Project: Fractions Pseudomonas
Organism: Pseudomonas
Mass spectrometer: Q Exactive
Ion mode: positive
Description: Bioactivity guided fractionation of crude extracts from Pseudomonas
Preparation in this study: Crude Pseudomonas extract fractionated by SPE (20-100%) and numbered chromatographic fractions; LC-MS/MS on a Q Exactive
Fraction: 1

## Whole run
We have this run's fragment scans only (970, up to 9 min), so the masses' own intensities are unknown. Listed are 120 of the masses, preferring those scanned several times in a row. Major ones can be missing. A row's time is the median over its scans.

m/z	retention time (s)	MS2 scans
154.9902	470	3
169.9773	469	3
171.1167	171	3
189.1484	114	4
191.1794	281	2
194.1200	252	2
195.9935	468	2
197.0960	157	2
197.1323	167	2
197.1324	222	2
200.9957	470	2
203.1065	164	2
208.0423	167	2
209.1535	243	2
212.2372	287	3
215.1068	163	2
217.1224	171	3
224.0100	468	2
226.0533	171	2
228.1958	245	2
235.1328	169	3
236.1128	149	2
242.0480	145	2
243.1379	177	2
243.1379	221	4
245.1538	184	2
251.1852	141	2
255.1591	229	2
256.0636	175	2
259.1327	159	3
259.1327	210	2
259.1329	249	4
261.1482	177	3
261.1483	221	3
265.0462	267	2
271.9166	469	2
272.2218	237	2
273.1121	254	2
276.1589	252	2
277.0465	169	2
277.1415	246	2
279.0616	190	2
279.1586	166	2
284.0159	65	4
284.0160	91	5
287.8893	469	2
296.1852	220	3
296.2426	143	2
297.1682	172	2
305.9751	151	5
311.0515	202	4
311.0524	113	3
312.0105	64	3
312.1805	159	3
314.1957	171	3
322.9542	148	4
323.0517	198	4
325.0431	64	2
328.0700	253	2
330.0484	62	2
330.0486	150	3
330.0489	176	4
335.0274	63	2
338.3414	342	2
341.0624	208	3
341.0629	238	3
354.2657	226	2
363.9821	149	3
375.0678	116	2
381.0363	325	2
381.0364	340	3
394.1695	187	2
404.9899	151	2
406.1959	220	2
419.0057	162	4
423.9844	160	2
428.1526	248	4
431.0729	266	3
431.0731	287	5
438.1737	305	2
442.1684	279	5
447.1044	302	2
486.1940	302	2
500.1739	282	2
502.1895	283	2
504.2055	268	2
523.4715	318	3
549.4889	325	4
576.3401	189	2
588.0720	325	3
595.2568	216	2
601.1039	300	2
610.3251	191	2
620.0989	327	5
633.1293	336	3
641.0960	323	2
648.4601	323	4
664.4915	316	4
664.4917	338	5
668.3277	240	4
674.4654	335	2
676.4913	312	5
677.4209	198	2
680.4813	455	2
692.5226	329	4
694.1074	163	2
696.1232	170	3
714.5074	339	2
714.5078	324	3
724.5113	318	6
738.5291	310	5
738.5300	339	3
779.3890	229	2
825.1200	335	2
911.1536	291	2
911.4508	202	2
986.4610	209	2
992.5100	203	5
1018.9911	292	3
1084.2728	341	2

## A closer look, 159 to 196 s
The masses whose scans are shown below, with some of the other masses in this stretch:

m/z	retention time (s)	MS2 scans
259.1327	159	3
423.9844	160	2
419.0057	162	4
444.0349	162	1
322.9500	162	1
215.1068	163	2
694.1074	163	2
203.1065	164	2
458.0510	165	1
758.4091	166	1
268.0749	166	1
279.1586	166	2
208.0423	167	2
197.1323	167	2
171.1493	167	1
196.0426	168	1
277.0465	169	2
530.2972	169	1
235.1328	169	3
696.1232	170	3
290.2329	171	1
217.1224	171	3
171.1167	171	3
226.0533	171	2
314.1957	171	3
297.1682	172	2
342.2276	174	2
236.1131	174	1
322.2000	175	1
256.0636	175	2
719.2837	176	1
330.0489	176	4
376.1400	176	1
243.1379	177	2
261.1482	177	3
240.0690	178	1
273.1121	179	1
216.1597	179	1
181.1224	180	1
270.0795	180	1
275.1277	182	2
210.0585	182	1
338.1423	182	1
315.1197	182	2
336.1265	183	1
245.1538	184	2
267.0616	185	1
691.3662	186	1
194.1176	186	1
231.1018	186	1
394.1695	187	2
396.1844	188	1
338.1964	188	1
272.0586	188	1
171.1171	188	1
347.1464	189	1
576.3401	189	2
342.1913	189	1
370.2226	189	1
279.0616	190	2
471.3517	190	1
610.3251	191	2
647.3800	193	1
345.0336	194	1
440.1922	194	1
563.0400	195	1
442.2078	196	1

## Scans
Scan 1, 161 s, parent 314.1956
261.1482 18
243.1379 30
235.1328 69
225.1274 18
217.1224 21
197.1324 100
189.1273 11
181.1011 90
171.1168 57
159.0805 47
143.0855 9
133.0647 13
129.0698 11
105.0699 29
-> Tentative composition C16H28NO5+. Estimated probability 0.65.
Peak formulas, by exact mass:
- 105.0699 = C8H9+
- 129.0698 = C10H9+
- 133.0647 = C9H9O+
- 143.0855 = C11H11+
- 159.0805 = C11H11O+
- 171.1168 = C13H15+
- 181.1011 = C14H13+
- 189.1273 = C13H17O+
- 197.1324 = C15H17+
- 217.1224 = C14H17O2+
- 225.1274 = C16H17O+
- 235.1328 = C14H19O3+
- 243.1379 = C16H19O2+
- 261.1482 = C16H21O3+ (loss of 2 H2O + NH3)

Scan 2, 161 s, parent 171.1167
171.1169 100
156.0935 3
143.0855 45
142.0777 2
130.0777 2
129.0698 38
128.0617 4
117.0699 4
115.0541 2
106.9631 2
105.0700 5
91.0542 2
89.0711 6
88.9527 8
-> The ion is C13H15+. Estimated probability 0.99.
Peak formulas, by exact mass:
- 91.0542 = C7H7+ (loss of C6H8)
- 105.0700 = C8H9+ (loss of C5H6)
- 117.0699 = C9H9+ (loss of C4H6)
- 129.0698 = C10H9+ (loss of C3H6)
- 143.0855 = C11H11+ (loss of C2H4)
- 171.1169 = C13H15+ precursor

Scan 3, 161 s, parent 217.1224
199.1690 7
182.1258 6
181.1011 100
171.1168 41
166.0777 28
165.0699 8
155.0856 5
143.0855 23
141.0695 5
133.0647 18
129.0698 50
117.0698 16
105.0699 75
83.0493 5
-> The ion is C14H17O2+. Estimated probability 1.00.
Peak formulas, by exact mass:
- 83.0493 = C5H7O+
- 105.0699 = C8H9+
- 117.0698 = C9H9+
- 129.0698 = C10H9+ (loss of C4H8O2)
- 133.0647 = C9H9O+ (loss of C5H8O)
- 141.0695 = C11H9+ (loss of C3H8O2)
- 143.0855 = C11H11+ (loss of C3H6O2)
- 155.0856 = C12H11+ (loss of C2H6O2)
- 165.0699 = C13H9+
- 166.0777 = C13H10+•
- 171.1168 = C13H15+ (loss of CH2O2)
- 181.1011 = C14H13+ (loss of 2 H2O)

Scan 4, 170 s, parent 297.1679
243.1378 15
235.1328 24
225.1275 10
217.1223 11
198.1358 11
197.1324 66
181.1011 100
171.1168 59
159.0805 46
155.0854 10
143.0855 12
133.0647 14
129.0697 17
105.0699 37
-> Fragments with one fitting formula: 171.1168 C13H15+, 155.0854 C12H11+, 143.0855 C11H11+, 129.0697 C10H9+, 105.0699 C8H9+. No formula scored well. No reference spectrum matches.

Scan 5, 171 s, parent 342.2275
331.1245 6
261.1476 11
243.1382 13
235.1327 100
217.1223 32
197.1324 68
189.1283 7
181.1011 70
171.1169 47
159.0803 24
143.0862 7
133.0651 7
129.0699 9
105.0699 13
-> Candidate ion formulas, none certain: C18H32NO5+ 0.53. Assuming C18H32NO5+: assigned product ions: 261.1476 C16H21O3+, 243.1382 C16H19O2+, 197.1324 C15H17+, 181.1011 C14H13+, 171.1169 C13H15+, 159.0803 C11H11O+, 143.0862 C11H11+, 133.0651 C9H9O+, 129.0699 C10H9+, 105.0699 C8H9+. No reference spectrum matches.

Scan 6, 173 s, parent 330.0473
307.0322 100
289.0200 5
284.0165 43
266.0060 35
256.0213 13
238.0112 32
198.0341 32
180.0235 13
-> Likely iron adduct ion: FeC8H20NO9+. Estimated probability 0.65.

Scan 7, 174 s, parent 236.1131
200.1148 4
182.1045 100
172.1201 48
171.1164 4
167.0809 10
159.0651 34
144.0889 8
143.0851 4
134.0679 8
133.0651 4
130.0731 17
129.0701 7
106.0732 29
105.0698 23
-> No formula scored well. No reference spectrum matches.

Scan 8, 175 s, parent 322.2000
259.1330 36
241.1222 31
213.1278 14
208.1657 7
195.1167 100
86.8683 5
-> Candidate ion formulas, none certain: C18H28NO4+ 0.38. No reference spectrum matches.

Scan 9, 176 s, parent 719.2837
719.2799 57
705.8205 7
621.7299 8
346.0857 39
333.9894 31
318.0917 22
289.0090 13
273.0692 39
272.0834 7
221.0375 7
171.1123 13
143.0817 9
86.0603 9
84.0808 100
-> Fragments with one fitting formula: 143.0817 C6H11N2O2+, 86.0603 C4H8NO+, 84.0808 C5H10N+. No formula scored well. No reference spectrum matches.

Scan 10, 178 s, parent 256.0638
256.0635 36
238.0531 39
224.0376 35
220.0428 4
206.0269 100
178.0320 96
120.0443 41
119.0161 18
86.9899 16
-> C11H14NO4S+; most likely C11H13NO4S as [M+H]+. No structure assigned. Estimated probability 0.98.
Peak formulas, by exact mass:
- 86.9899 = C3H3OS+
- 119.0161 = C4H7O2S+
- 120.0443 = C7H6NO+
- 178.0320 = C9H8NOS+ (loss of C2H6O3)
- 206.0269 = C10H8NO2S+
- 224.0376 = C10H10NO3S+ (loss of CH4O)
- 238.0531 = C11H12NO3S+ (loss of H2O)
- 256.0635 = C11H14NO4S+ precursor

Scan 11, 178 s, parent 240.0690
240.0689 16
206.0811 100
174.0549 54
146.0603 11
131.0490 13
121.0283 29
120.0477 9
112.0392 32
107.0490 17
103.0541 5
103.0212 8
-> C11H14NO3S+; most likely C11H13NO3S as [M+H]+. No structure assigned. Estimated probability 0.98.
Peak formulas, by exact mass:
- 103.0212 = C4H7OS+
- 103.0541 = C8H7+
- 107.0490 = C7H7O+
- 112.0392 = C5H6NO2+
- 120.0477 = C4H10NOS+
- 121.0283 = C7H5O2+
- 131.0490 = C9H7O+
- 146.0603 = C9H8NO+ (loss of C2H6O2S)
- 174.0549 = C10H8NO2+
- 206.0811 = C11H12NO3+ (loss of H2S)
- 240.0689 = C11H14NO3S+ precursor

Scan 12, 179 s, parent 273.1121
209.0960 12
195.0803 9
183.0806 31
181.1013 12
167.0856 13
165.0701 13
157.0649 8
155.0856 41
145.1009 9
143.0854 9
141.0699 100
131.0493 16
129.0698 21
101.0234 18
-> The ion is C16H17O4+. Estimated probability 1.00.
Peak formulas, by exact mass:
- 101.0234 = C4H5O3+
- 129.0698 = C10H9+
- 131.0493 = C9H7O+
- 141.0699 = C11H9+
- 143.0854 = C11H11+
- 145.1009 = C11H13+
- 155.0856 = C12H11+
- 157.0649 = C11H9O+
- 165.0701 = C13H9+
- 167.0856 = C13H11+
- 181.1013 = C14H13+ (loss of C2H4O4)
- 183.0806 = C13H11O+ (loss of C3H6O3)
- 195.0803 = C14H11O+ (loss of C2H6O3)
- 209.0960 = C15H13O+ (loss of CH2O2 + H2O)

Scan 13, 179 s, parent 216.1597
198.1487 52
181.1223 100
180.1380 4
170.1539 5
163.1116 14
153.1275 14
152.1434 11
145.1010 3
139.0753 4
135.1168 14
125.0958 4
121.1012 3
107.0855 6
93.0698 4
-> Tentative composition C11H22NO3+. The call may need more than this one scan. Estimated probability 0.61.
Structure candidates for C11H21NO3 [M+H]+, most likely first:
- 11-amino-11-oxoundecanoic acid, NC(=O)CCCCCCCCCC(=O)O (in silico), p=0.10
- other, p=0.90
Peak formulas, by exact mass:
- 93.0698 = C7H9+
- 107.0855 = C8H11+
- 135.1168 = C10H15+
- 139.0753 = C8H11O2+
- 152.1434 = C10H18N+ (loss of CH2O2 + H2O)
- 153.1275 = C10H17O+ (loss of CH5NO2)
- 163.1116 = C11H15O+ (loss of 2 H2O + NH3)
- 170.1539 = C10H20NO+ (loss of CH2O2)
- 180.1380 = C11H18NO+ (loss of 2 H2O)
- 181.1223 = C11H17O2+ (loss of H2O + NH3)
- 198.1487 = C11H20NO2+ (loss of H2O)

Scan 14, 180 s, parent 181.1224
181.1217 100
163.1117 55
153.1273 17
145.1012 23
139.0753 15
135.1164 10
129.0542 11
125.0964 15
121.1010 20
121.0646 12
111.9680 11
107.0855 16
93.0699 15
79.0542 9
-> Formula C11H16O2, ion [M+H]+. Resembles Dihydroactinidiolide (CC1(C)CCCC2(C)OC(=O)C=C12) but not peak for peak; possibly an isomer.
Peak formulas, by exact mass:
- 79.0542 = C6H7+
- 93.0699 = C7H9+ (loss of C4H8O2)
- 107.0855 = C8H11+ (loss of C3H6O2)
- 121.0646 = C8H9O+ (loss of C3H8O)
- 121.1010 = C9H13+ (loss of C2H4O2)
- 135.1164 = C10H15+ (loss of CH2O2)
- 139.0753 = C8H11O2+ (loss of C3H6)
- 145.1012 = C11H13+ (loss of 2 H2O)
- 153.1273 = C10H17O+ (loss of CO)
- 163.1117 = C11H15O+ (loss of H2O)
- 181.1217 = C11H17O2+ precursor

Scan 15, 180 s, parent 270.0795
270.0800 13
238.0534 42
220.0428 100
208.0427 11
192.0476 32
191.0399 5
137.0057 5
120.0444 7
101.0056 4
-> C12H16NO4S+; most likely C12H15NO4S as [M+H]+. No structure assigned. Estimated probability 0.98.
Peak formulas, by exact mass:
- 120.0444 = C7H6NO+
- 137.0057 = C7H5OS+
- 192.0476 = C10H10NOS+ (loss of C2H6O3)
- 208.0427 = C10H10NO2S+ (loss of C2H6O2)
- 220.0428 = C11H10NO2S+
- 238.0534 = C11H12NO3S+ (loss of CH4O)
- 270.0800 = C12H16NO4S+ precursor

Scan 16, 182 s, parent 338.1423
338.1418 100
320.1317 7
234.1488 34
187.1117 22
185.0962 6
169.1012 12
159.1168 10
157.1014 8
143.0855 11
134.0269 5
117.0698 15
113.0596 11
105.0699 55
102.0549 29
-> The ion is C17H24NO4S+. Estimated probability 0.99.
Peak formulas, by exact mass:
- 102.0549 = C4H8NO2+
- 105.0699 = C8H9+
- 113.0596 = C6H9O2+
- 117.0698 = C9H9+
- 134.0269 = C4H8NO2S+
- 143.0855 = C11H11+
- 157.1014 = C12H13+
- 159.1168 = C12H15+
- 169.1012 = C13H13+
- 185.0962 = C13H13O+
- 187.1117 = C13H15O+
- 234.1488 = C14H20NO2+
- 320.1317 = C17H22NO3S+ (loss of H2O)
- 338.1418 = C17H24NO4S+ precursor

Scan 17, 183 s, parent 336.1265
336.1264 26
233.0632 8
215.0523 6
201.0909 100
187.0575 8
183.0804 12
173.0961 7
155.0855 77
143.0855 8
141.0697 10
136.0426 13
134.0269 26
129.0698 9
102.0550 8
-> The ion is C17H22NO4S+. Estimated probability 0.98.
Peak formulas, by exact mass:
- 102.0550 = C4H8NO2+
- 129.0698 = C10H9+
- 134.0269 = C4H8NO2S+
- 136.0426 = C4H10NO2S+
- 141.0697 = C11H9+
- 143.0855 = C11H11+
- 155.0855 = C12H11+
- 173.0961 = C12H13O+
- 183.0804 = C13H11O+
- 187.0575 = C12H11S+
- 201.0909 = C13H13O2+
- 215.0523 = C13H11OS+
- 233.0632 = C13H13O2S+
- 336.1264 = C17H22NO4S+ precursor

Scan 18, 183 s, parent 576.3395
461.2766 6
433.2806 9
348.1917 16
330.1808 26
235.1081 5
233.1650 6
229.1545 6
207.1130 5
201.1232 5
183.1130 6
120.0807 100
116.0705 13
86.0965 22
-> C29H46N5O7+; most likely C29H45N5O7 as [M+H]+. No structure assigned. Estimated probability 1.00.
Structure candidates for C29H45N5O7 [M+H]+, most likely first:
- CCC(C)C(NC(=O)C(CC(C)C)NC(=O)C(CO)NC(=O)C(N)Cc1ccccc1)C(=O)N1CCCC1C(=O)O (in silico), p=0.06
- CCC(C)C(NC(=O)C(N)Cc1ccccc1)C(=O)NC(CO)C(=O)NC(C(=O)N1CCCC1C(=O)O)C(C)CC (in silico), p=0.04
- other, p=0.90
Peak formulas, by exact mass:
- 86.0965 = C5H12N+
- 116.0705 = C5H10NO2+
- 120.0807 = C8H10N+
- 183.1130 = C9H15N2O2+
- 201.1232 = C9H17N2O3+
- 207.1130 = C11H15N2O2+
- 229.1545 = C11H21N2O3+
- 233.1650 = C14H21N2O+
- 235.1081 = C12H15N2O3+
- 330.1808 = C18H24N3O3+
- 348.1917 = C18H26N3O4+
- 433.2806 = C23H37N4O4+
- 461.2766 = C24H37N4O5+

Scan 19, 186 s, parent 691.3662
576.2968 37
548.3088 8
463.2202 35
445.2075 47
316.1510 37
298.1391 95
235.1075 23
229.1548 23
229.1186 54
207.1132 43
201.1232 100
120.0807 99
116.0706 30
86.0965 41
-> C33H51N6O10+; most likely C33H50N6O10 as [M+H]+. No structure assigned. Estimated probability 0.97.
Peak formulas, by exact mass:
- 86.0965 = C5H12N+
- 116.0706 = C5H10NO2+
- 120.0807 = C8H10N+
- 201.1232 = C9H17N2O3+
- 207.1132 = C11H15N2O2+
- 229.1548 = C11H21N2O3+
- 235.1075 = C12H15N2O3+
- 298.1391 = C13H20N3O5+
- 316.1510 = C13H22N3O6+
- 548.3088 = C27H42N5O7+

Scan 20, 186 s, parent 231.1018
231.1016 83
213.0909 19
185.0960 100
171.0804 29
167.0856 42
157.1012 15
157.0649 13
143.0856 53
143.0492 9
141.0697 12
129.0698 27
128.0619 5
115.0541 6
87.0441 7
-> The ion is C14H15O3+. Estimated probability 1.00.
Peak formulas, by exact mass:
- 87.0441 = C4H7O2+
- 115.0541 = C9H7+
- 129.0698 = C10H9+
- 141.0697 = C11H9+ (loss of C3H6O3)
- 143.0492 = C10H7O+ (loss of C4H8O2)
- 143.0856 = C11H11+ (loss of C3H4O3)
- 157.0649 = C11H9O+ (loss of C3H6O2)
- 157.1012 = C12H13+ (loss of C2H2O3)
- 167.0856 = C13H11+ (loss of CH2O2 + H2O)
- 171.0804 = C12H11O+ (loss of C2H4O2)
- 185.0960 = C13H13O+ (loss of CH2O2)
- 213.0909 = C14H13O2+ (loss of H2O)
- 231.1016 = C14H15O3+ precursor

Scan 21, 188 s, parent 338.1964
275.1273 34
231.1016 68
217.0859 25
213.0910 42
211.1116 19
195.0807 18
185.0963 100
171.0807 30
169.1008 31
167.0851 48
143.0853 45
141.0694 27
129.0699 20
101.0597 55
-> Tentative composition C18H28NO5+. Estimated probability 0.84.
Peak formulas, by exact mass:
- 101.0597 = C5H9O2+
- 129.0699 = C10H9+
- 141.0694 = C11H9+
- 143.0853 = C11H11+
- 167.0851 = C13H11+
- 169.1008 = C13H13+
- 171.0807 = C12H11O+
- 185.0963 = C13H13O+
- 211.1116 = C15H15O+
- 275.1273 = C16H19O4+

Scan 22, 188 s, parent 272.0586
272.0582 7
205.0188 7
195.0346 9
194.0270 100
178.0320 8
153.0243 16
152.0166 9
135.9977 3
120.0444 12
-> Level 4: C11H13NO5S | [M+H]+.
Peak formulas, by exact mass:
- 120.0444 = C7H6NO+
- 152.0166 = C7H6NOS+
- 153.0243 = C7H7NOS+•
- 178.0320 = C9H8NOS+ (loss of C2H6O4)
- 194.0270 = C9H8NO2S+ (loss of C2H6O3)
- 272.0582 = C11H14NO5S+ precursor

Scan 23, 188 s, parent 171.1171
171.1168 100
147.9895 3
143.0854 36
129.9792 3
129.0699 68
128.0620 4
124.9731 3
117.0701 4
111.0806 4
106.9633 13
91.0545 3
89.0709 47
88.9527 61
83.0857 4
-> Tentative composition C13H15+. Possibly formed in the source.

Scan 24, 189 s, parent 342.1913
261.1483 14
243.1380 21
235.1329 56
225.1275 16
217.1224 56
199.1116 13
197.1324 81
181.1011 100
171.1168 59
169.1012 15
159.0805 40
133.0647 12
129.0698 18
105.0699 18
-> C17H28NO6+; most likely C17H24O6 as [M+NH4]+. No structure assigned. Estimated probability 0.84.
Peak formulas, by exact mass:
- 105.0699 = C8H9+
- 129.0698 = C10H9+
- 133.0647 = C9H9O+
- 159.0805 = C11H11O+
- 169.1012 = C13H13+
- 171.1168 = C13H15+
- 181.1011 = C14H13+
- 197.1324 = C15H17+
- 199.1116 = C14H15O+
- 217.1224 = C14H17O2+
- 225.1275 = C16H17O+
- 235.1329 = C14H19O3+
- 243.1380 = C16H19O2+
- 261.1483 = C16H21O3+

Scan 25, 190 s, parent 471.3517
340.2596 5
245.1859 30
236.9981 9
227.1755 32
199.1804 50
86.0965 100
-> C24H47N4O5+; most likely C24H46N4O5 as [M+H]+. No structure assigned. Estimated probability 0.99.
Peak formulas, by exact mass:
- 86.0965 = C5H12N+
- 199.1804 = C11H23N2O+
- 227.1755 = C12H23N2O2+
- 245.1859 = C12H25N2O3+
- 340.2596 = C18H34N3O3+

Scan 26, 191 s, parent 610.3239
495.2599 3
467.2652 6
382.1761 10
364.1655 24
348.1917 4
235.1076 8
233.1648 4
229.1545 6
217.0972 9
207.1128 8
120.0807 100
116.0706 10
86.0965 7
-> C32H44N5O7+; most likely C32H43N5O7 as [M+H]+. No structure assigned. Estimated probability 0.99.
Structure candidates for C32H43N5O7 [M+H]+, most likely first:
- CC(C)CC(NC(=O)C(Cc1ccccc1)NC(=O)C(CO)NC(=O)C(N)Cc1ccccc1)C(=O)N1CCCC1C(=O)O (in silico), p=0.14
- CCC(C)C(NC(=O)C(Cc1ccccc1)NC(=O)C(CO)NC(=O)C(N)Cc1ccccc1)C(=O)N1CCCC1C(=O)O (in silico), p=0.10
- other, p=0.76
Peak formulas, by exact mass:
- 86.0965 = C5H12N+
- 116.0706 = C5H10NO2+
- 120.0807 = C8H10N+
- 207.1128 = C11H15N2O2+
- 217.0972 = C12H13N2O2+
- 229.1545 = C11H21N2O3+
- 233.1648 = C14H21N2O+
- 235.1076 = C12H15N2O3+
- 364.1655 = C21H22N3O3+
- 382.1761 = C21H24N3O4+
- 467.2652 = C26H35N4O4+

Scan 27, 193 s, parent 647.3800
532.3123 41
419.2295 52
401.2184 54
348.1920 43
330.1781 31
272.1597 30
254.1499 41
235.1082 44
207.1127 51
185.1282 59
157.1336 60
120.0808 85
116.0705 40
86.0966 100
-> Fragments with one fitting formula: 157.1336 C8H17N2O+, 120.0808 C8H10N+, 116.0705 C5H10NO2+, 86.0966 C5H12N+. No formula scored well. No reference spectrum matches.

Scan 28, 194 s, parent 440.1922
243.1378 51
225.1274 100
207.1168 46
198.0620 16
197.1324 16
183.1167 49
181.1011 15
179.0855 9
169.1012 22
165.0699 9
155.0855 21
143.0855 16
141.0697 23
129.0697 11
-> Candidate ion formulas, none certain: C21H30NO9+ 0.80. Top candidate: [M+NH4]+ of C21H26O9. Assuming C21H30NO9+: peaks explained: 243.1378 C16H19O2+, 225.1274 C16H17O+, 207.1168 C16H15+, 197.1324 C15H17+, 183.1167 C14H15+, 181.1011 C14H13+, 179.0855 C14H11+, 169.1012 C13H13+, 165.0699 C13H9+, 155.0855 C12H11+, 143.0855 C11H11+, 141.0697 C11H9+, 129.0697 C10H9+. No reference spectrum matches.

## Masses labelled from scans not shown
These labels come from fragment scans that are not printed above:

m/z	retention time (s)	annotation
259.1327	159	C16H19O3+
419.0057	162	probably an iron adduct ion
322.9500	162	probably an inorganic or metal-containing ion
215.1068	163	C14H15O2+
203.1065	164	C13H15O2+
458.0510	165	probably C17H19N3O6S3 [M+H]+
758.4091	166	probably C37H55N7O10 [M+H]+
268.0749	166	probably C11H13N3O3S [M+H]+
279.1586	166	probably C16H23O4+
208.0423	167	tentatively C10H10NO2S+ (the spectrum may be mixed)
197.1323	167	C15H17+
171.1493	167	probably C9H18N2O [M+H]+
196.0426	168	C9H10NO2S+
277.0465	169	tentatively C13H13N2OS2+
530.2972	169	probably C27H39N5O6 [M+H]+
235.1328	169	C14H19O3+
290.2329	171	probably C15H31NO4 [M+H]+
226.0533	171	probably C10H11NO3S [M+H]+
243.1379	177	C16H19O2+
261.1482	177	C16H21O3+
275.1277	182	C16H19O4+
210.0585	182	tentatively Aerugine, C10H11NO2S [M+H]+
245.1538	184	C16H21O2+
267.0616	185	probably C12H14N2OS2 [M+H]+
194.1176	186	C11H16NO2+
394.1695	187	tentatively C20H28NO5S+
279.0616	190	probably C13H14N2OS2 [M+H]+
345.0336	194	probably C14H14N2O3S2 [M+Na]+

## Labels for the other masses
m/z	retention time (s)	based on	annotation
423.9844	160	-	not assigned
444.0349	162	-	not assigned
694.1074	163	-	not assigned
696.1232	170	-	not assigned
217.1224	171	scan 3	C14H17O2+
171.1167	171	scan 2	C13H15+
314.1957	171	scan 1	tentatively C16H28NO5+
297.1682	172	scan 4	not assigned
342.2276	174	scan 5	not assigned
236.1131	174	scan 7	not assigned
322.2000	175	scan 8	not assigned
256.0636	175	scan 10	probably C11H13NO4S [M+H]+
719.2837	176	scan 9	not assigned
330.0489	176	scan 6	probably an iron adduct ion
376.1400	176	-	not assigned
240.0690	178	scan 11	probably C11H13NO3S [M+H]+
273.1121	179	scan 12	C16H17O4+
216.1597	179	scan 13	tentatively C11H22NO3+
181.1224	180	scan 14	tentatively Dihydroactinidiolide or an isomer, C11H16O2 [M+H]+
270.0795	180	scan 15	probably C12H15NO4S [M+H]+
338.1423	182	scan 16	C17H24NO4S+
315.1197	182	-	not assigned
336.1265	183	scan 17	C17H22NO4S+
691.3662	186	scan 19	probably C33H50N6O10 [M+H]+
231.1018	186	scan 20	C14H15O3+
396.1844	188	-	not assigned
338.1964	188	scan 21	tentatively C18H28NO5+
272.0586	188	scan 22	probably C11H13NO5S [M+H]+
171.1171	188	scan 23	tentatively C13H15+
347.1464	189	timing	probably [M+Na]+ of the molecule that gives 342.1913 (C17H24O6)
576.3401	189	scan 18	probably C29H45N5O7 [M+H]+
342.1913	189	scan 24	probably C17H24O6 [M+NH4]+
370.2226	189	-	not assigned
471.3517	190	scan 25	probably C24H46N4O5 [M+H]+
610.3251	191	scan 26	probably C32H43N5O7 [M+H]+
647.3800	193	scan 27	not assigned
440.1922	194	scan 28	not assigned
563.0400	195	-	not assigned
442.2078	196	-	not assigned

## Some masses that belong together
- At 189 s, 2 masses probably come from one molecule, C17H24O6: 342.1913 [M+NH4]+ and 347.1464 [M+Na]+.